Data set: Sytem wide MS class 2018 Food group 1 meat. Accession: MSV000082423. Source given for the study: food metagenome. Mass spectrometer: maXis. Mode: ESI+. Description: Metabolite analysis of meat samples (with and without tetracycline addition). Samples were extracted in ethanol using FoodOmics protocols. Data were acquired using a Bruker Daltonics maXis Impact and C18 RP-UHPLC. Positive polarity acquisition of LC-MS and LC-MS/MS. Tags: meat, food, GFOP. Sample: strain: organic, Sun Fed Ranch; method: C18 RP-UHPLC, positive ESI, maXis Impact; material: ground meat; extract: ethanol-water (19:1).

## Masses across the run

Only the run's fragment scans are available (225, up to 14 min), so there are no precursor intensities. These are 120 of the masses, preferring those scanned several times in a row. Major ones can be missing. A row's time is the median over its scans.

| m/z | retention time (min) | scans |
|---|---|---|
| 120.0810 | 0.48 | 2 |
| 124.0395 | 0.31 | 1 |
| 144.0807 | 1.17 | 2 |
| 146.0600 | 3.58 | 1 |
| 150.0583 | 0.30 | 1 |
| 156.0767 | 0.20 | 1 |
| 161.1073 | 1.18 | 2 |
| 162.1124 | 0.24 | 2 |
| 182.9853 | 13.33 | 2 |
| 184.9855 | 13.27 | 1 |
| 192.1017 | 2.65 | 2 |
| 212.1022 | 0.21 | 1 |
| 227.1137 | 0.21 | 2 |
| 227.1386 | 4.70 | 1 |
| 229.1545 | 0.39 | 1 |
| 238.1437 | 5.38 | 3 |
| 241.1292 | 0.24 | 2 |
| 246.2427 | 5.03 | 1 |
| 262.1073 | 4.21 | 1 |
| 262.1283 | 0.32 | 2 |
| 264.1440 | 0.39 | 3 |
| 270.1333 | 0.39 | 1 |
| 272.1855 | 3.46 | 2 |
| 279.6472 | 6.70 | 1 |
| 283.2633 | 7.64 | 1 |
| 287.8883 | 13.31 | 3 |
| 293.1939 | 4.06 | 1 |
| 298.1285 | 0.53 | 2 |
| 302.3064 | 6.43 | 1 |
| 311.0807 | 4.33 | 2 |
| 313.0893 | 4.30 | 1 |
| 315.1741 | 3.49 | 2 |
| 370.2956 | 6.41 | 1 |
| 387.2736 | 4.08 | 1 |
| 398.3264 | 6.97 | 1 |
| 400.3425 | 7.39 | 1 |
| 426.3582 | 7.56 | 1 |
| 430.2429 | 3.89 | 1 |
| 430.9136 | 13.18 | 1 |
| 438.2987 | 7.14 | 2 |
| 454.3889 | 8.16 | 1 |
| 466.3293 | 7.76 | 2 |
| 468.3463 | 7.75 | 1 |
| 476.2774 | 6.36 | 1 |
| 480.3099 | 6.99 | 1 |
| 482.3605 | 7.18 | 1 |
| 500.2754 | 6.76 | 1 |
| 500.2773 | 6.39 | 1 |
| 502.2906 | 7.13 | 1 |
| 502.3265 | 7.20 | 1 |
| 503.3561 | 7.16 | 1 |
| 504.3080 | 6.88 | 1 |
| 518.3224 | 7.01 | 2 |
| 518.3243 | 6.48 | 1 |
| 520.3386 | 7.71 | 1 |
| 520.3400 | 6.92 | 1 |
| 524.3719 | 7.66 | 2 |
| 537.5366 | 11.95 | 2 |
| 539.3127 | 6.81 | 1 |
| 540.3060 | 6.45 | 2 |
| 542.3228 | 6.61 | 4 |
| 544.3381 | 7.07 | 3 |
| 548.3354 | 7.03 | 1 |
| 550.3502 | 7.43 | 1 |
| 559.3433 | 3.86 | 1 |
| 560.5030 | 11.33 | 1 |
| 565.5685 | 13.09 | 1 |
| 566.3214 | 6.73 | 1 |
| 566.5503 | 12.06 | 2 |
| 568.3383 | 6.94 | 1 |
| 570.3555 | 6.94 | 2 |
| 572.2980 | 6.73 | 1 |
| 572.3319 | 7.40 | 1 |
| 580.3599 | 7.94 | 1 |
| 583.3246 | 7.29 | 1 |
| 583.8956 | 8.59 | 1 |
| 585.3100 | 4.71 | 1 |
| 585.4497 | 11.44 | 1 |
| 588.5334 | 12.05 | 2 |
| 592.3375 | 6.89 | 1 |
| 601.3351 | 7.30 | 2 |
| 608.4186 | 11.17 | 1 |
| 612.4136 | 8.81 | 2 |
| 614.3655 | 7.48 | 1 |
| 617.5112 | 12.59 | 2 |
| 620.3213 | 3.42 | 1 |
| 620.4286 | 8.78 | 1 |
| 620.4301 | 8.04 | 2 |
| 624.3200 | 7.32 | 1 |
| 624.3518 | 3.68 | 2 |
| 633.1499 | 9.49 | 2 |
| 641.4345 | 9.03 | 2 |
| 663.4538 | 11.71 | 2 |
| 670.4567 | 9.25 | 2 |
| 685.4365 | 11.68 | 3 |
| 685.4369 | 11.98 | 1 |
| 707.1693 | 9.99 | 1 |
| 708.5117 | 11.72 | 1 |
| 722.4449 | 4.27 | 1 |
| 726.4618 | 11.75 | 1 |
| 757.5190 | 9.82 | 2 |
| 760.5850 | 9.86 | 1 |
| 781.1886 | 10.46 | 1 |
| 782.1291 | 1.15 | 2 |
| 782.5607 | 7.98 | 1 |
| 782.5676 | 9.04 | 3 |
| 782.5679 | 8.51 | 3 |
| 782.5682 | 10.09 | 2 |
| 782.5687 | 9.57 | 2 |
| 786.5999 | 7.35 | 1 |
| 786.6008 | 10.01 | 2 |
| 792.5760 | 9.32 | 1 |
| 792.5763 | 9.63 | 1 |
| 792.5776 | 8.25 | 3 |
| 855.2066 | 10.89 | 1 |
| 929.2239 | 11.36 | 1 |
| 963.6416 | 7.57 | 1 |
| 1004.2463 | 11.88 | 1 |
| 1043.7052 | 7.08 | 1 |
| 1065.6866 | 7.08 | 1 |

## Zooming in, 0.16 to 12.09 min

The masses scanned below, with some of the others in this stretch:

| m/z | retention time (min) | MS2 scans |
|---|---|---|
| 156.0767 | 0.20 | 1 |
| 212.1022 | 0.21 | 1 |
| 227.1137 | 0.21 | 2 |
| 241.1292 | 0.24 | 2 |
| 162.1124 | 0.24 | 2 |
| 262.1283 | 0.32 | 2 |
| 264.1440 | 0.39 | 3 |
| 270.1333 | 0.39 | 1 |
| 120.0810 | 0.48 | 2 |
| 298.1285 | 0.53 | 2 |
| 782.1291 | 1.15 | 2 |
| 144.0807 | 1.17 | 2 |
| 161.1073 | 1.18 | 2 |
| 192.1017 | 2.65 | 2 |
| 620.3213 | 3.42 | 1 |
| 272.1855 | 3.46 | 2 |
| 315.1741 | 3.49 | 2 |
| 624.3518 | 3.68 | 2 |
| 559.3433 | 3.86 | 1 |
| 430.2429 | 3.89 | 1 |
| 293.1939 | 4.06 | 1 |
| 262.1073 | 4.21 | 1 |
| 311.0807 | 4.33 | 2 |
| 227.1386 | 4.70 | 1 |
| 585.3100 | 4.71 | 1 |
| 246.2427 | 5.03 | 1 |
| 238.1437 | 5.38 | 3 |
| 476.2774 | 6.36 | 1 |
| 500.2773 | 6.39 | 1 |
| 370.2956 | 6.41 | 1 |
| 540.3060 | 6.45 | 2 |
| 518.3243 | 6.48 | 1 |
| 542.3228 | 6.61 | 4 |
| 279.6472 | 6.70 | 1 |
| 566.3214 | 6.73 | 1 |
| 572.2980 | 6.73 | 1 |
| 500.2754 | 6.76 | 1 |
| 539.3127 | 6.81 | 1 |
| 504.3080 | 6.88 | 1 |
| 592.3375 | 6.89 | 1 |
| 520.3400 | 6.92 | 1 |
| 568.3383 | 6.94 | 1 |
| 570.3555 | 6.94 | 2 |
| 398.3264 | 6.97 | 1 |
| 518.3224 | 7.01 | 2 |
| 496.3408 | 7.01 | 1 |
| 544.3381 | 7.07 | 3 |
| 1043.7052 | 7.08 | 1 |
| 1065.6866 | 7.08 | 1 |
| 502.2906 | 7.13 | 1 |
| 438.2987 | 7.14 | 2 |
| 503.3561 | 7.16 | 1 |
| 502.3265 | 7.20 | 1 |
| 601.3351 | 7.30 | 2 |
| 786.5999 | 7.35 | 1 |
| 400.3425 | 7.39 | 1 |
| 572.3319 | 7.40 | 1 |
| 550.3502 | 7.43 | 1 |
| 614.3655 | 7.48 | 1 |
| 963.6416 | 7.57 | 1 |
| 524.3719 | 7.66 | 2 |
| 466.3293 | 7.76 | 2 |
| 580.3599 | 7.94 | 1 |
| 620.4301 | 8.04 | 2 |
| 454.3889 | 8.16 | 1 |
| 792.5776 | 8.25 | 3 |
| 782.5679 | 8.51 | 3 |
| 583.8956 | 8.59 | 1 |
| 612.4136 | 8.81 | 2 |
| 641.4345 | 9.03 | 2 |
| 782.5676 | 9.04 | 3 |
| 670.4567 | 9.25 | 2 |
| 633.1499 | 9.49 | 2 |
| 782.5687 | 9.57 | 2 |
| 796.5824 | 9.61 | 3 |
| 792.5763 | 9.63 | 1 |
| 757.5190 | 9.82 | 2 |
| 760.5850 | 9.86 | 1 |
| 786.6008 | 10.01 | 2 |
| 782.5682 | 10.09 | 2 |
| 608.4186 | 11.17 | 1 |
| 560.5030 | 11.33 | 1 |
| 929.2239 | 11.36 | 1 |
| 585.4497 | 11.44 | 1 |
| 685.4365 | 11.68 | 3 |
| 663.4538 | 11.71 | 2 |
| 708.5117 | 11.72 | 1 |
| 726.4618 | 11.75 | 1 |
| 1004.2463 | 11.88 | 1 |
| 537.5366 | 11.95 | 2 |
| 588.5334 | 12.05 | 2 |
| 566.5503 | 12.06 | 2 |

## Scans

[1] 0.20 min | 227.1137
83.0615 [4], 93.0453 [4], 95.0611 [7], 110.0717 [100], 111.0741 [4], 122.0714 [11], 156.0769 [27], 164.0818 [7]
[M+H]+ of Carnosine (C9H14N4O3); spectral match. NCCC(O)=NC(Cc1cnc[nH]1)C(=O)O. Class: Peptidomimetics.
Fragment ions:
83.0615 C4H7N2+ (*Cc1cnc[nH]1)
93.0453 C5H5N2+
95.0611 C5H7N2+
110.0717 C5H8N3+ histidine immonium
122.0714 C6H8N3+
156.0769 C6H10N3O2+ (loss of C3H5NO)
164.0818 C8H10N3O+ (loss of CH5NO2)

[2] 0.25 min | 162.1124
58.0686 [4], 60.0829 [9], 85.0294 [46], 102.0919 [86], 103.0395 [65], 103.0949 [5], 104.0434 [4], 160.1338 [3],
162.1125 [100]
The ion is C7H16NO3+.
Fragment ions:
85.0294 C4H5O2+
102.0919 C5H12NO+ (loss of C2H4O2)
103.0395 C4H7O3+ (loss of C3H9N)
162.1125 precursor

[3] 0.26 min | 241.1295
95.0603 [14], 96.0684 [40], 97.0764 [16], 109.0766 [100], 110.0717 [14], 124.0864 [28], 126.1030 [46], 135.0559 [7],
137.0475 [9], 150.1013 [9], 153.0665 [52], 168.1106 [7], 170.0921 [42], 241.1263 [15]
Neutral formula C10H16N4O3 ([M+H]+); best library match Anserine, SMILES Cn1cncc1CC(NC(=O)CCN)C(=O)O. Class: Organic acids and derivatives / Peptidomimetics.
Fragment ions:
95.0603 C5H7N2+ (*Cc1cncn1C)
97.0764 C5H9N2+ (*Cc1cncn1C)
109.0766 C6H9N2+
110.0717 C5H8N3+ histidine immonium
124.0864 C6H10N3+
126.1030 C6H12N3+
135.0559 C7H7N2O+
153.0665 C7H9N2O2+ (*C(Cc1cncn1C)C(=O)O)
170.0921 C7H12N3O2+ (*NC(Cc1cncn1C)C(=O)O)

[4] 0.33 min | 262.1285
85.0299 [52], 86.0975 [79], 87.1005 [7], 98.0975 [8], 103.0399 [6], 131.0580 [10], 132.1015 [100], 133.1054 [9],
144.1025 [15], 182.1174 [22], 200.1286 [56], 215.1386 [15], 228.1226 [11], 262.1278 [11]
CAR 4:1;O2, C11H19NO6, [M+H]+; acylcarnitine by its class-specific fragments.
Fragment ions:
86.0975 C5H12N+
98.0975 C6H12N+
103.0399 C4H7O3+
132.1015 C6H14NO2+
144.1025 C7H14NO2+
182.1174 C10H16NO2+ (loss of CH4O4)
200.1286 C10H18NO3+ (loss of CH2O3)
262.1278 precursor

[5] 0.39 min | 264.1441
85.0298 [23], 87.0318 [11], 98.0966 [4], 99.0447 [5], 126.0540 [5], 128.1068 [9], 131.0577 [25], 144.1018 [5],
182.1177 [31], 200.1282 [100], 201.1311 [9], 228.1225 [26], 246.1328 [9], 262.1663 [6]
Likely formula C11H21NO6 ([M+H]+, ion C11H22NO6+). Class: Carboxylic acids and derivatives.
Fragment ions:
98.0966 C6H12N+
99.0447 C5H7O2+
128.1068 C7H14NO+
144.1018 C7H14NO2+
182.1177 C10H16NO2+
200.1282 C10H18NO3+ (loss of CH2O2 + H2O)
Ranked candidates for C11H21NO6 [M+H]+:
CC(C)CC(NCC(=O)C(O)C(O)CO)C(=O)O 0.19
CC(C)CC(NCC1(O)OCC(O)C1O)C(=O)O (in silico) 0.16
none of these 0.65

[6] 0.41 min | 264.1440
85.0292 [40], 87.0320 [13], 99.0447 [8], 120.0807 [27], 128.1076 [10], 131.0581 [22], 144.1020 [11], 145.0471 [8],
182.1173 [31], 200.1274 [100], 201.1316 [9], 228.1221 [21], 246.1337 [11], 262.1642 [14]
Fragments are those of a acylcarnitine. Mass fits CAR 4:0;O2, C11H21NO6, as [M+H]+.
Fragment ions:
85.0292 C4H5O2+
99.0447 C5H7O2+
120.0807 C8H10N+
128.1076 C7H14NO+
144.1020 C7H14NO2+
182.1173 C10H16NO2+
246.1337 C11H20NO5+ (loss of H2O)

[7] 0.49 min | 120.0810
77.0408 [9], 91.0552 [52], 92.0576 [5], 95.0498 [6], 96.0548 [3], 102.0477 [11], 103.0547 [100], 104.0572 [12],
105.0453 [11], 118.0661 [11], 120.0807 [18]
The ion is C8H10N+.
Fragment ions:
91.0552 C7H7+ (loss of CH3N)
102.0477 C8H6+•
103.0547 C8H7+ (loss of NH3)
120.0807 precursor

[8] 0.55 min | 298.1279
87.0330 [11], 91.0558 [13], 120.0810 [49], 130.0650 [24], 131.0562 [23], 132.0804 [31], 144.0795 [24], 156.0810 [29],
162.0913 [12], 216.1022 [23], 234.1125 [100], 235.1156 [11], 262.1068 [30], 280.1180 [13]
Likely formula C14H19NO6 ([M+H]+, ion C14H20NO6+). Class: Carboxylic acids and derivatives.
Fragment ions:
120.0810 C8H10N+
130.0650 C9H8N+
132.0804 C9H10N+
156.0810 C11H10N+
162.0913 C10H12NO+
216.1022 C13H14NO2+
234.1125 C13H16NO3+ (loss of CH2O2 + H2O)
280.1180 C14H18NO5+ (loss of H2O)
Ranked candidates for C14H19NO6 [M+H]+:
O=C(O)C(Cc1ccccc1)NCC1(O)OCC(O)C1O 0.28
O=CC(NC(Cc1ccccc1)C(=O)O)C(O)C(O)CO (in silico) 0.05
O=C(O)C(Cc1ccccc1)N=CC(O)C(O)C(O)CO (in silico) 0.03
none of these 0.64

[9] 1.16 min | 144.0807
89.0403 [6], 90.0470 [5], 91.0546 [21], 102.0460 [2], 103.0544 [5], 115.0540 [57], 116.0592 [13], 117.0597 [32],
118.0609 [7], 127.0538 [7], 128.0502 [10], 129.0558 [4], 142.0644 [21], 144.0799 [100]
The ion is C10H10N+. Class: Indoles and derivatives.
Fragment ions:
91.0546 C7H7+ (loss of C3H3N)
103.0544 C8H7+ (loss of C2H3N)
115.0540 C9H7+ (loss of CH3N)
127.0538 C10H7+ (loss of NH3)
128.0502 C9H6N+ (loss of CH4)
144.0799 precursor

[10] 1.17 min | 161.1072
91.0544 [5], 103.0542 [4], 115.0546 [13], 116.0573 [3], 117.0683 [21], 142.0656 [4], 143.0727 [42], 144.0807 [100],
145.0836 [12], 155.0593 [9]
[M+H]+ of C10H12N2, probably Tryptamine, NCCc1c[nH]c2ccccc12. Class: Indoles and derivatives.
Fragment ions:
91.0544 C7H7+ (loss of C3H6N2)
103.0542 C8H7+ (loss of C2H6N2)
115.0546 C9H7+ (loss of CH6N2)
143.0727 C10H9N+•
144.0807 C10H10N+ (loss of NH3)
Ranked candidates for C10H12N2 [M+H]+:
Tryptamine, NCCc1c[nH]c2ccccc12 0.83
none of these 0.17

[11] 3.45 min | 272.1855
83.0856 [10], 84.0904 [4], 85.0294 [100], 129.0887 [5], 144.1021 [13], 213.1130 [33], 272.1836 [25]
Level 3: CAR 7:1 | C14H25NO4 | [M+H]+. Double-bond position and branching are not determined.
Fragment ions:
83.0856 C6H11+
85.0294 C4H5O2+
144.1021 C7H14NO2+
213.1130 C11H17O4+ (loss of C3H9N)
272.1836 precursor

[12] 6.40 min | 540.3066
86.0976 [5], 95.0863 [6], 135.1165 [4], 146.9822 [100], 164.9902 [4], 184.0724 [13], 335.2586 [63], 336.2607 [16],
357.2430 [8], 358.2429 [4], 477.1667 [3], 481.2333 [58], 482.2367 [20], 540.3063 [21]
Likely formula C26H48NO7P ([M+Na]+, ion C26H48NNaO7P+). Class: Glycerophospholipids.
Fragment ions:
86.0976 C5H12N+
95.0863 C7H11+
135.1165 C10H15+
146.9822 C2H5NaO4P+
335.2586 C21H35O3+
357.2430 C23H33O3+
481.2333 C23H39NaO7P+ (loss of C3H9N)
540.3063 precursor

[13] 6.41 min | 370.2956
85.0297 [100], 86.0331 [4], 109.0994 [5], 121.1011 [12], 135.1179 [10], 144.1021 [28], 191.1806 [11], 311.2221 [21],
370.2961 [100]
Level 3: CAR 14:1 | C21H39NO4 | [M+H]+.
Fragment ions:
121.1011 C9H13+
135.1179 C10H15+
144.1021 C7H14NO2+
191.1806 C14H23+
311.2221 C18H31O4+ (loss of C3H9N)
370.2961 precursor

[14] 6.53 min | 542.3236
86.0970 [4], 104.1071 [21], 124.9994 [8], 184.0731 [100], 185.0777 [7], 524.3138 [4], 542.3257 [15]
Fragments are those of a lysophosphatidylcholine. Mass fits LPC 20:5, C28H48NO7P, as [M+H]+.
Fragment ions:
86.0970 C5H12N+
104.1071 C5H14NO+
124.9994 C2H6O4P+
184.0731 C5H15NO4P+
542.3257 precursor

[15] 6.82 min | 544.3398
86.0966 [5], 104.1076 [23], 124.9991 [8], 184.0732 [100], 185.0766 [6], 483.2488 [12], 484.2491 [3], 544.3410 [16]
[M+H]+ of LPC 20:4, C28H50NO7P (rule-based lipid annotation).
Fragment ions:
86.0966 C5H12N+
104.1076 C5H14NO+
184.0732 C5H15NO4P+
544.3410 precursor

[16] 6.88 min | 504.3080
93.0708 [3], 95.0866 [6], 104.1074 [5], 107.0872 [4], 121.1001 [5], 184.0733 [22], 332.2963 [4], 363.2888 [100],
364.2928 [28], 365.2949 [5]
The ion is C25H47NO7P+. Class: Glycerophospholipids.
Fragment ions:
95.0866 C7H11+
104.1074 C5H14NO+
184.0733 C5H15NO4P+
332.2963 C22H38NO+
363.2888 C23H39O3+

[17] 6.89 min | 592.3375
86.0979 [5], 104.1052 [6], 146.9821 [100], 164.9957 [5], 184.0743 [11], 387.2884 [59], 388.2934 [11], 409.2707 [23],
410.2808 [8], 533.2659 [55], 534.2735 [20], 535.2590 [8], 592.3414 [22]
Likely the lipid LPC 22:5 (C30H52NO7P, [M+Na]+).
Fragment ions:
146.9821 C2H5NaO4P+
387.2884 C23H40NaO3+
410.2808 C21H42NNaO3P+
533.2659 C27H43NaO7P+ (loss of C3H9N)
534.2735 C27H44NaO7P+•
592.3414 precursor

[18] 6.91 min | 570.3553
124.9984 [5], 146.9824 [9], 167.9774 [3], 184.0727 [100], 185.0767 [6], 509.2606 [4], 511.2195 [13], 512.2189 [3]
Elutes with scan 17, and the two masses fit one molecule, C30H52NO7P, as [M+Na]+ there and [M+H]+ here. So this ion is probably C30H53NO7P+.

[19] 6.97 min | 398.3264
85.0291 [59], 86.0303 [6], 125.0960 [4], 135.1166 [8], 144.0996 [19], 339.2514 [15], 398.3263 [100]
Likely formula C23H44NO4 ([M]+, ion C23H44NO4+). Class: Fatty Acyls.
Fragment ions:
85.0291 C4H5O2+
125.0960 C8H13O+
135.1166 C10H15+
398.3263 precursor

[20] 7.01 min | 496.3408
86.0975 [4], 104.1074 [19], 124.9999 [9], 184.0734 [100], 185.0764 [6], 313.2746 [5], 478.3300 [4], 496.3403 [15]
lysophosphatidylcholine; LPC 16:0; C24H50NO7P; [M+H]+.
Fragment ions:
86.0975 C5H12N+
104.1074 C5H14NO+
124.9999 C2H6O4P+
184.0734 C5H15NO4P+
313.2746 C19H37O3+
496.3403 precursor

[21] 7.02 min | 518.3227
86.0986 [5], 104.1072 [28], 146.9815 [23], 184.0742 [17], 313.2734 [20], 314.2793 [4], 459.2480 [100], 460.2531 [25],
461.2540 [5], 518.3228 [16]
Elutes with scan 20, and the two masses fit one molecule, C24H50NO7P, as [M+H]+ there and [M+Na]+ here. Level 3: C24H50NO7P | [M+Na]+ | LPC 16:0 or isomer. Class: lysophosphatidylcholine.
Fragment ions:
104.1072 C5H14NO+
146.9815 C2H5NaO4P+
313.2734 C19H37O3+
459.2480 C21H41NaO7P+ (loss of C3H9N)
518.3228 precursor

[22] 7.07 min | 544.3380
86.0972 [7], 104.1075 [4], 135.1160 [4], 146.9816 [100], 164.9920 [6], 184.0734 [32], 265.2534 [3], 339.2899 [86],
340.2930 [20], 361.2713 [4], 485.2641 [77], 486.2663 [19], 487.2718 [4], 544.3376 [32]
The ion is C26H52NNaO7P+. Class: Glycerophospholipids.
Fragment ions:
86.0972 C5H12N+
104.1075 C5H14NO+
146.9816 C2H5NaO4P+
164.9920 C2H7NaO5P+
339.2899 C21H39O3+
361.2713 C21H38NaO3+
485.2641 C23H43NaO7P+ (loss of C3H9N)
544.3376 precursor

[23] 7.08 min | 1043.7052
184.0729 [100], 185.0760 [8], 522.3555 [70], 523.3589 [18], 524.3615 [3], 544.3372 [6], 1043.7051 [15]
The ion is C52H105N2O14P2+. Class: Glycerophospholipids.
Fragment ions:
184.0729 C5H15NO4P+
1043.7051 precursor

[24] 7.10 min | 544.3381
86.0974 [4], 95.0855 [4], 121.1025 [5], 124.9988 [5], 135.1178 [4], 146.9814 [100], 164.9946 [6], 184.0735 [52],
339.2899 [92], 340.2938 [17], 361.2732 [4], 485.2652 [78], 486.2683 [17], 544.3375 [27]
Likely formula C26H52NO7P ([M+Na]+, ion C26H52NNaO7P+). Class: Glycerophospholipids.
Fragment ions:
86.0974 C5H12N+
95.0855 C7H11+
146.9814 C2H5NaO4P+
339.2899 C21H39O3+
485.2652 C23H43NaO7P+ (loss of C3H9N)
544.3375 precursor

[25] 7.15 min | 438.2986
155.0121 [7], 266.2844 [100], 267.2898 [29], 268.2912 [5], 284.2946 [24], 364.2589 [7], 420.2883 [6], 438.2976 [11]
Tentative: LPE O-16:1 (C21H44NO6P, [M+H]+). Belongs to ether lysophosphatidylethanolamine.
Fragment ions:
266.2844 C18H36N+
284.2946 C18H38NO+
420.2883 C21H43NO5P+ (loss of H2O)
438.2976 precursor

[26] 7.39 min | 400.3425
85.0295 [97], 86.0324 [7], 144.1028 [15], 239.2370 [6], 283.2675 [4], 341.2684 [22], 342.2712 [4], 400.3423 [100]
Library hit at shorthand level: CAR 16:0 | C23H45NO4 | [M+H]+. Compound class: acylcarnitine.
Fragment ions:
85.0295 C4H5O2+
144.1028 C7H14NO2+
239.2370 C16H31O+
341.2684 C20H37O4+ (loss of C3H9N)
400.3423 precursor

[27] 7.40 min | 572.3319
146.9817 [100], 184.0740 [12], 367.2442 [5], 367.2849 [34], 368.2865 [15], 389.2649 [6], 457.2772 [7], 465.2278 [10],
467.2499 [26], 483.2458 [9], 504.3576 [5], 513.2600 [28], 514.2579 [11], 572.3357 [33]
Likely formula C27H52NO8P ([M+Na]+, ion C27H52NNaO8P+). Class: Glycerophospholipids.
Fragment ions:
146.9817 C2H5NaO4P+
367.2849 C22H39O4+
513.2600 C24H43NaO8P+ (loss of C3H9N)
514.2579 C23H42NNaO8P+ (loss of C4H10)
572.3357 precursor
Ranked candidates for C27H52NO8P [M+Na]+:
CCCCCCCCC=CCCCCCCCC(=O)OCC(COP(=O)([O-])OCC[N+](C)(C)C)OC=O 0.10
none of these 0.90

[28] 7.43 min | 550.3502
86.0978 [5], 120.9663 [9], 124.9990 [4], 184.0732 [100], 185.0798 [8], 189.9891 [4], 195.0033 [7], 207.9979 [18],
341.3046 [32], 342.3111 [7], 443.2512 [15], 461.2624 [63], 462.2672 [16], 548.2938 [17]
Comes out with scan 27, and together they fit one molecule, C27H52NO8P, as [M+Na]+ there and [M+H]+ here. Lipid PC 19:1 (C27H52NO8P, [M+H]+); chains and positions are not fixed. Another ion of the same compound would help confirm this.
Fragment ions:
184.0732 C5H15NO4P+
341.3046 C21H41O3+

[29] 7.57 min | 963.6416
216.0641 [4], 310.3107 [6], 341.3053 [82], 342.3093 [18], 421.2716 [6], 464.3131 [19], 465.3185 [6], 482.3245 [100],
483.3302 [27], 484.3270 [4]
The ion is C46H97N2O14P2+. Class: Glycerophospholipids.
Fragment ions:
216.0641 C5H15NO6P+
310.3107 C20H40NO+
341.3053 C21H41O3+
464.3131 C23H47NO6P+
482.3245 C23H49NO7P+

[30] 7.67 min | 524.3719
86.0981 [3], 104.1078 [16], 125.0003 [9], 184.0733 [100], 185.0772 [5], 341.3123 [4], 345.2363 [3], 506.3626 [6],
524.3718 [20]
Fragments are those of a lysophosphatidylcholine. Mass fits LPC 18:0, C26H54NO7P, as [M+H]+.
Fragment ions:
104.1078 C5H14NO+
125.0003 C2H6O4P+
184.0733 C5H15NO4P+
506.3626 C26H53NO6P+ (loss of H2O)
524.3718 precursor

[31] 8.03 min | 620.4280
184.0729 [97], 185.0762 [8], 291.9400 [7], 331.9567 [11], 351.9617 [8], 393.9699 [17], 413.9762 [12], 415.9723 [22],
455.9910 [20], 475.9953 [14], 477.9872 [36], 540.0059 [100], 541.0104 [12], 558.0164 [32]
PC 24:1, C32H62NO8P, [M+H]+; phosphatidylcholine by its class-specific fragments.
Fragment ions:
184.0729 C5H15NO4P+

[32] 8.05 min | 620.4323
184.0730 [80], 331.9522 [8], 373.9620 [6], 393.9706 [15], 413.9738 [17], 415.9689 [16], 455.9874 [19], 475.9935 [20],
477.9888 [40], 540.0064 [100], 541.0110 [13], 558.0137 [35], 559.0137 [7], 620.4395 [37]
Level 3: PC 24:1 | C32H62NO8P | [M+H]+.
Fragment ions:
184.0730 C5H15NO4P+

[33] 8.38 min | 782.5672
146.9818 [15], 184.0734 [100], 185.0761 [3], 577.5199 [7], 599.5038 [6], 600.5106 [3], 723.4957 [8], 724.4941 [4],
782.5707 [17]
The ion is C42H82NNaO8P+. Class: Glycerophospholipids.
Fragment ions:
146.9818 C2H5NaO4P+
723.4957 C39H73NaO8P+ (loss of C3H9N)
782.5707 precursor

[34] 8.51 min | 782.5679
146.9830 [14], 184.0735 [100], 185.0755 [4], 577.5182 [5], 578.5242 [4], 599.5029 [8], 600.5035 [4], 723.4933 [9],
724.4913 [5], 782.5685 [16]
The ion is C42H82NNaO8P+. Class: Glycerophospholipids.
Fragment ions:
146.9830 C2H5NaO4P+
723.4933 C39H73NaO8P+ (loss of C3H9N)
724.4913 C38H72NNaO8P+ (loss of C4H10)
782.5685 precursor

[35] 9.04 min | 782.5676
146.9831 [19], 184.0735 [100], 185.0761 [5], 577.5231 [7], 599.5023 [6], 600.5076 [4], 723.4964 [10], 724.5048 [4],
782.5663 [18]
The ion is C42H82NNaO8P+. Class: Glycerophospholipids.
Fragment ions:
146.9831 C2H5NaO4P+
723.4964 C39H73NaO8P+ (loss of C3H9N)
782.5663 precursor

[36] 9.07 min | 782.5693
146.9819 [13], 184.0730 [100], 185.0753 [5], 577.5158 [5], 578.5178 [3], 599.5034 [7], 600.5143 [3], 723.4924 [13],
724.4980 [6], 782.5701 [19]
The ion is C42H82NNaO8P+. Class: Glycerophospholipids.
Fragment ions:
146.9819 C2H5NaO4P+
577.5158 C35H70NaO4+
723.4924 C39H73NaO8P+ (loss of C3H9N)
782.5701 precursor

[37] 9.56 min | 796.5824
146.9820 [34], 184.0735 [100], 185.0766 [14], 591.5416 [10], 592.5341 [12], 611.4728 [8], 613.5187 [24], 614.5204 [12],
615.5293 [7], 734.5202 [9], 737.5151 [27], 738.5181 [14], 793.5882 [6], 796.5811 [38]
Ion formula probably C45H83NO8P+.
Fragment ions:
184.0735 C5H15NO4P+
592.5341 C37H70NO4+
613.5187 C40H69O4+
737.5151 C42H74O8P+ (loss of C3H9N)
738.5181 C42H75O8P+•
796.5811 precursor

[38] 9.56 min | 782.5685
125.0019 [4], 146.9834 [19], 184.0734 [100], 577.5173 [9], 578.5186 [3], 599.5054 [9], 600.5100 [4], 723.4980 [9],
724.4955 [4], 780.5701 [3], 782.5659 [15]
The ion is C42H82NNaO8P+. Class: Glycerophospholipids.
Fragment ions:
577.5173 C35H70NaO4+
723.4980 C39H73NaO8P+ (loss of C3H9N)
782.5659 precursor

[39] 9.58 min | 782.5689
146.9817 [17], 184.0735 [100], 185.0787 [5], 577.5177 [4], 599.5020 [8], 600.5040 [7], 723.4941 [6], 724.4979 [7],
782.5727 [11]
The ion is C42H82NNaO8P+. Class: Glycerophospholipids.
Fragment ions:
146.9817 C2H5NaO4P+
577.5177 C35H70NaO4+
599.5020 C37H68NaO4+
723.4941 C39H73NaO8P+ (loss of C3H9N)
782.5727 precursor

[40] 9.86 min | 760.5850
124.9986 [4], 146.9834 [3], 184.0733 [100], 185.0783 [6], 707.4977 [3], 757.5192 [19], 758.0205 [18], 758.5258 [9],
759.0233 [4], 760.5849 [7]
Lipid PC 34:1 (C42H82NO8P, [M+H]+); chains and positions are not fixed.
Fragment ions:
184.0733 C5H15NO4P+
760.5849 precursor

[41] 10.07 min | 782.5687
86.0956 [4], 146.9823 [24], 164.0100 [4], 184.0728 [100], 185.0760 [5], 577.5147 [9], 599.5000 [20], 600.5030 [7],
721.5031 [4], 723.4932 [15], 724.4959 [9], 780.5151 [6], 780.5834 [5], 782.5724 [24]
The ion is C42H82NNaO8P+. Class: Glycerophospholipids.
Fragment ions:
146.9823 C2H5NaO4P+
599.5000 C37H68NaO4+
723.4932 C39H73NaO8P+ (loss of C3H9N)
782.5724 precursor

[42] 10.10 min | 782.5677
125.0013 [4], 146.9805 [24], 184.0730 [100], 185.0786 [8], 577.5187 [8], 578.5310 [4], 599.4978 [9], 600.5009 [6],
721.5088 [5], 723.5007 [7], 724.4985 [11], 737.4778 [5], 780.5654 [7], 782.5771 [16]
The ion is C42H82NNaO8P+. Class: Glycerophospholipids.

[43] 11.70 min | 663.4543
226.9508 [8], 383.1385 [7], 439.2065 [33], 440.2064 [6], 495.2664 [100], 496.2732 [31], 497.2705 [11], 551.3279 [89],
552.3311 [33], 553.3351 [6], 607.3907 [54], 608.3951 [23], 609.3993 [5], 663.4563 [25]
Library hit: Tris(2,4-di-tert-butylphenyl)phosphate; C42H63O4P; [M+H]+; CC(C)(C)c1ccc(OP(=O)(Oc2ccc(C(C)(C)C)cc2C(C)(C)C)Oc2ccc(C(C)(C)C)cc2C(C)(C)C)c(C(C)(C)C)c1. (Organic phosphoric acids and derivatives).
Fragment ions:
439.2065 C26H32O4P+
495.2664 C30H40O4P+
496.2732 C30H41O4P+•
551.3279 C34H48O4P+
607.3907 C38H56O4P+ (loss of C4H8)
663.4563 precursor

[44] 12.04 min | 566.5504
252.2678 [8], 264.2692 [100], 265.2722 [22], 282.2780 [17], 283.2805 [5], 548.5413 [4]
The fragments point to ceramide: Cer 18:1;O2/18:0, C36H71NO3, [M+H]+.
Fragment ions:
264.2692 C18H34N+
548.5413 C36H70NO2+ (loss of H2O)

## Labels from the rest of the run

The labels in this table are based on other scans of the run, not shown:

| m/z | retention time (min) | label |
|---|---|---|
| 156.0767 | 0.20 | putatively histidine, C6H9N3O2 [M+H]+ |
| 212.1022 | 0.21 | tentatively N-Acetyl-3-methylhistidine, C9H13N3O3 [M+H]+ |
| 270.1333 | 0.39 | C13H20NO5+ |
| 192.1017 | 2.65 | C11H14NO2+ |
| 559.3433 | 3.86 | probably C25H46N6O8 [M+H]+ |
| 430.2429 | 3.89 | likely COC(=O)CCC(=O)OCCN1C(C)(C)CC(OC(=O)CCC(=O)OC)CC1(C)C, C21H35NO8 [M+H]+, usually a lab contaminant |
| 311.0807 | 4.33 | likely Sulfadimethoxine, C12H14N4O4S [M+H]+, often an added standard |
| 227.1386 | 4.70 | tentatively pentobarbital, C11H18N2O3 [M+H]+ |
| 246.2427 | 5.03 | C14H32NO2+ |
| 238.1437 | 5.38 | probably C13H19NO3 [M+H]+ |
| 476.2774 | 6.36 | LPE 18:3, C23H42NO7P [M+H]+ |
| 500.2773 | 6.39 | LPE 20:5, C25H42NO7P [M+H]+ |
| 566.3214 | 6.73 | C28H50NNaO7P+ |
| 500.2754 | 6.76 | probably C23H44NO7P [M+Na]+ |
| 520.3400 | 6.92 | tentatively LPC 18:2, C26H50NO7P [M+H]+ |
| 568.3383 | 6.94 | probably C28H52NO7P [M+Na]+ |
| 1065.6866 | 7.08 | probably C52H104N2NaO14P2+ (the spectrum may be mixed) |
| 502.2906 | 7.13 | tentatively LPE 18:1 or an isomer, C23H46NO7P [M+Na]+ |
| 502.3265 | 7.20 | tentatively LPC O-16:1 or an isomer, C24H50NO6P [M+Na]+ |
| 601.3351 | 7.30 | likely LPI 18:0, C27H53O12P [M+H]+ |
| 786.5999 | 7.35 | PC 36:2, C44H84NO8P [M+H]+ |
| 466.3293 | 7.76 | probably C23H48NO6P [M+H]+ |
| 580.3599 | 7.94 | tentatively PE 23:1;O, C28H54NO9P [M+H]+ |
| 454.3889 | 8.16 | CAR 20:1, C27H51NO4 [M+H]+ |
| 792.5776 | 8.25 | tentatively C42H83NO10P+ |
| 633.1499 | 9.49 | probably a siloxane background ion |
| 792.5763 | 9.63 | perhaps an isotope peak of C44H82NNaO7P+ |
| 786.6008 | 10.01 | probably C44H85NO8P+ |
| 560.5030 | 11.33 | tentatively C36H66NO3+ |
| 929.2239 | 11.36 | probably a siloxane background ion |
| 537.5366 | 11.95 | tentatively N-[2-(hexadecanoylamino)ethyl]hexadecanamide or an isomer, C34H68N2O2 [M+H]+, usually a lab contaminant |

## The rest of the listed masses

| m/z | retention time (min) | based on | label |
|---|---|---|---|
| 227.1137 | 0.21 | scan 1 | putatively Carnosine, C9H14N4O3 [M+H]+ |
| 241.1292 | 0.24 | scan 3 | putatively Anserine, C10H16N4O3 [M+H]+ |
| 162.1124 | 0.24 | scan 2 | C7H16NO3+ |
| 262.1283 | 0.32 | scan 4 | CAR 4:1;O2, C11H19NO6 [M+H]+ |
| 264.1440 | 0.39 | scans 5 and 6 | CAR 4:0;O2, C11H21NO6 [M+H]+ |
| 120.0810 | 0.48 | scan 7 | C8H10N+ |
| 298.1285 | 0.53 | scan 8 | probably C14H19NO6 [M+H]+ |
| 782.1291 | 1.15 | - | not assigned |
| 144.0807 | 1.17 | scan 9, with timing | probably [M+H-NH3]+ of the molecule that gives 161.1073 (likely Tryptamine) |
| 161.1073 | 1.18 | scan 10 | likely Tryptamine, C10H12N2 [M+H]+ |
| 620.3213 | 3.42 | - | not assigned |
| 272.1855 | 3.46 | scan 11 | CAR 7:1, C14H25NO4 [M+H]+ |
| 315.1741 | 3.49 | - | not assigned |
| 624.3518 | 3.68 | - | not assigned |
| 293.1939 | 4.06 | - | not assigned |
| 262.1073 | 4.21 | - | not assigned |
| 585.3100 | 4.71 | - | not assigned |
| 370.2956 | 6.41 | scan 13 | CAR 14:1, C21H39NO4 [M+H]+ |
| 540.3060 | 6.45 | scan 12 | probably C26H48NO7P [M+Na]+ |
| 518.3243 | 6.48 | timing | probably [M+H]+ of the molecule that gives 540.3060 (C26H48NO7P) |
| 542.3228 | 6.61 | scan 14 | LPC 20:5, C28H48NO7P [M+H]+ |
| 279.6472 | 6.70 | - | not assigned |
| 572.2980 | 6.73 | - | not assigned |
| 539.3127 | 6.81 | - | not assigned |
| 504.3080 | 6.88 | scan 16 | C25H47NO7P+ |
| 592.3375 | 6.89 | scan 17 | likely LPC 22:5, C30H52NO7P [M+Na]+ |
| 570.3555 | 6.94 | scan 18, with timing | probably [M+H]+ of the molecule that gives 592.3375 (likely LPC 22:5) |
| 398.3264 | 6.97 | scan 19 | probably C23H44NO4 [M]+ |
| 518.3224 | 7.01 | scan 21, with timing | probably [M+Na]+ of the molecule that gives 496.3408 (LPC 16:0) |
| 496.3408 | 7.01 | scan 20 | LPC 16:0, C24H50NO7P [M+H]+ |
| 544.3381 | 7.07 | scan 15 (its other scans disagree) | LPC 20:4, C28H50NO7P [M+H]+ |
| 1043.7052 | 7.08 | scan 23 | C52H105N2O14P2+ |
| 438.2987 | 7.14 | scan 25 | tentatively LPE O-16:1 or an isomer, C21H44NO6P [M+H]+ |
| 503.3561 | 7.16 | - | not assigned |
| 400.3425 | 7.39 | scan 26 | putatively CAR 16:0, C23H45NO4 [M+H]+ |
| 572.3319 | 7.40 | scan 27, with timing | probably [M+Na]+ of the molecule that gives 550.3502 (likely PC 19:1) |
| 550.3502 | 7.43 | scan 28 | likely PC 19:1, C27H52NO8P [M+H]+ |
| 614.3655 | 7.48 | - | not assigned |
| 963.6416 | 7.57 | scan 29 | C46H97N2O14P2+ |
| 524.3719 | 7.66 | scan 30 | LPC 18:0, C26H54NO7P [M+H]+ |
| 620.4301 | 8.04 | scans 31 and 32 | PC 24:1, C32H62NO8P [M+H]+ |
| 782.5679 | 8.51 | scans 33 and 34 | C42H82NNaO8P+ |
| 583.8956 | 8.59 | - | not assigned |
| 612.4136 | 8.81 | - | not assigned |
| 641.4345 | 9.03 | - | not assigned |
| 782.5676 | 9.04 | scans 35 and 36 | C42H82NNaO8P+ |
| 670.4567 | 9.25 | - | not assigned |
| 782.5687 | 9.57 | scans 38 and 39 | C42H82NNaO8P+ |
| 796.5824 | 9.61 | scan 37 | tentatively C45H83NO8P+ |
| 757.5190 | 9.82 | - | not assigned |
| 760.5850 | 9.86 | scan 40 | PC 34:1, C42H82NO8P [M+H]+ |
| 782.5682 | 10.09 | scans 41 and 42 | C42H82NNaO8P+ |
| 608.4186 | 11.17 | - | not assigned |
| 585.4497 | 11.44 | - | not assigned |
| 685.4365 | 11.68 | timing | probably [M+Na]+ of the molecule that gives 663.4538 (putatively Tris(2,4-di-tert-butylphenyl)phosphate), usually a lab contaminant |
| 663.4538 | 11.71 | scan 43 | putatively Tris(2,4-di-tert-butylphenyl)phosphate, C42H63O4P [M+H]+, usually a lab contaminant |
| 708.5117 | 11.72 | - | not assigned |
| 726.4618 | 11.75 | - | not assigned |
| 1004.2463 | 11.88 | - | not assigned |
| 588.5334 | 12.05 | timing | probably [M+Na]+ of the molecule that gives 566.5503 (Cer 18:1;O2/18:0) |
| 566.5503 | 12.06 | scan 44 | Cer 18:1;O2/18:0, C36H71NO3 [M+H]+ |

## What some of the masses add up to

- At 1.18 min, 2 masses probably come from one molecule, likely Tryptamine (C10H12N2): 161.1073 [M+H]+ and 144.0807 [M+H-NH3]+.
- At 6.45 min, 2 masses probably come from one molecule, C26H48NO7P: 540.3060 [M+Na]+ and 518.3243 [M+H]+.
- At 6.89 min, 2 masses probably come from one molecule, likely LPC 22:5 (C30H52NO7P): 592.3375 [M+Na]+ and 570.3555 [M+H]+.
- At 7.01 min, 2 masses probably come from one molecule, LPC 16:0 (C24H50NO7P): 496.3408 [M+H]+ and 518.3224 [M+Na]+.
- At 7.43 min, 2 masses probably come from one molecule, likely PC 19:1 (C27H52NO8P): 550.3502 [M+H]+ and 572.3319 [M+Na]+.
- At 11.71 min, 2 masses probably come from one molecule, putatively Tris(2,4-di-tert-butylphenyl)phosphate (C42H63O4P), usually a lab contaminant: 663.4538 [M+H]+ and 685.4365 [M+Na]+.
- At 12.06 min, 2 masses probably come from one molecule, Cer 18:1;O2/18:0 (C36H71NO3): 566.5503 [M+H]+ and 588.5334 [M+Na]+.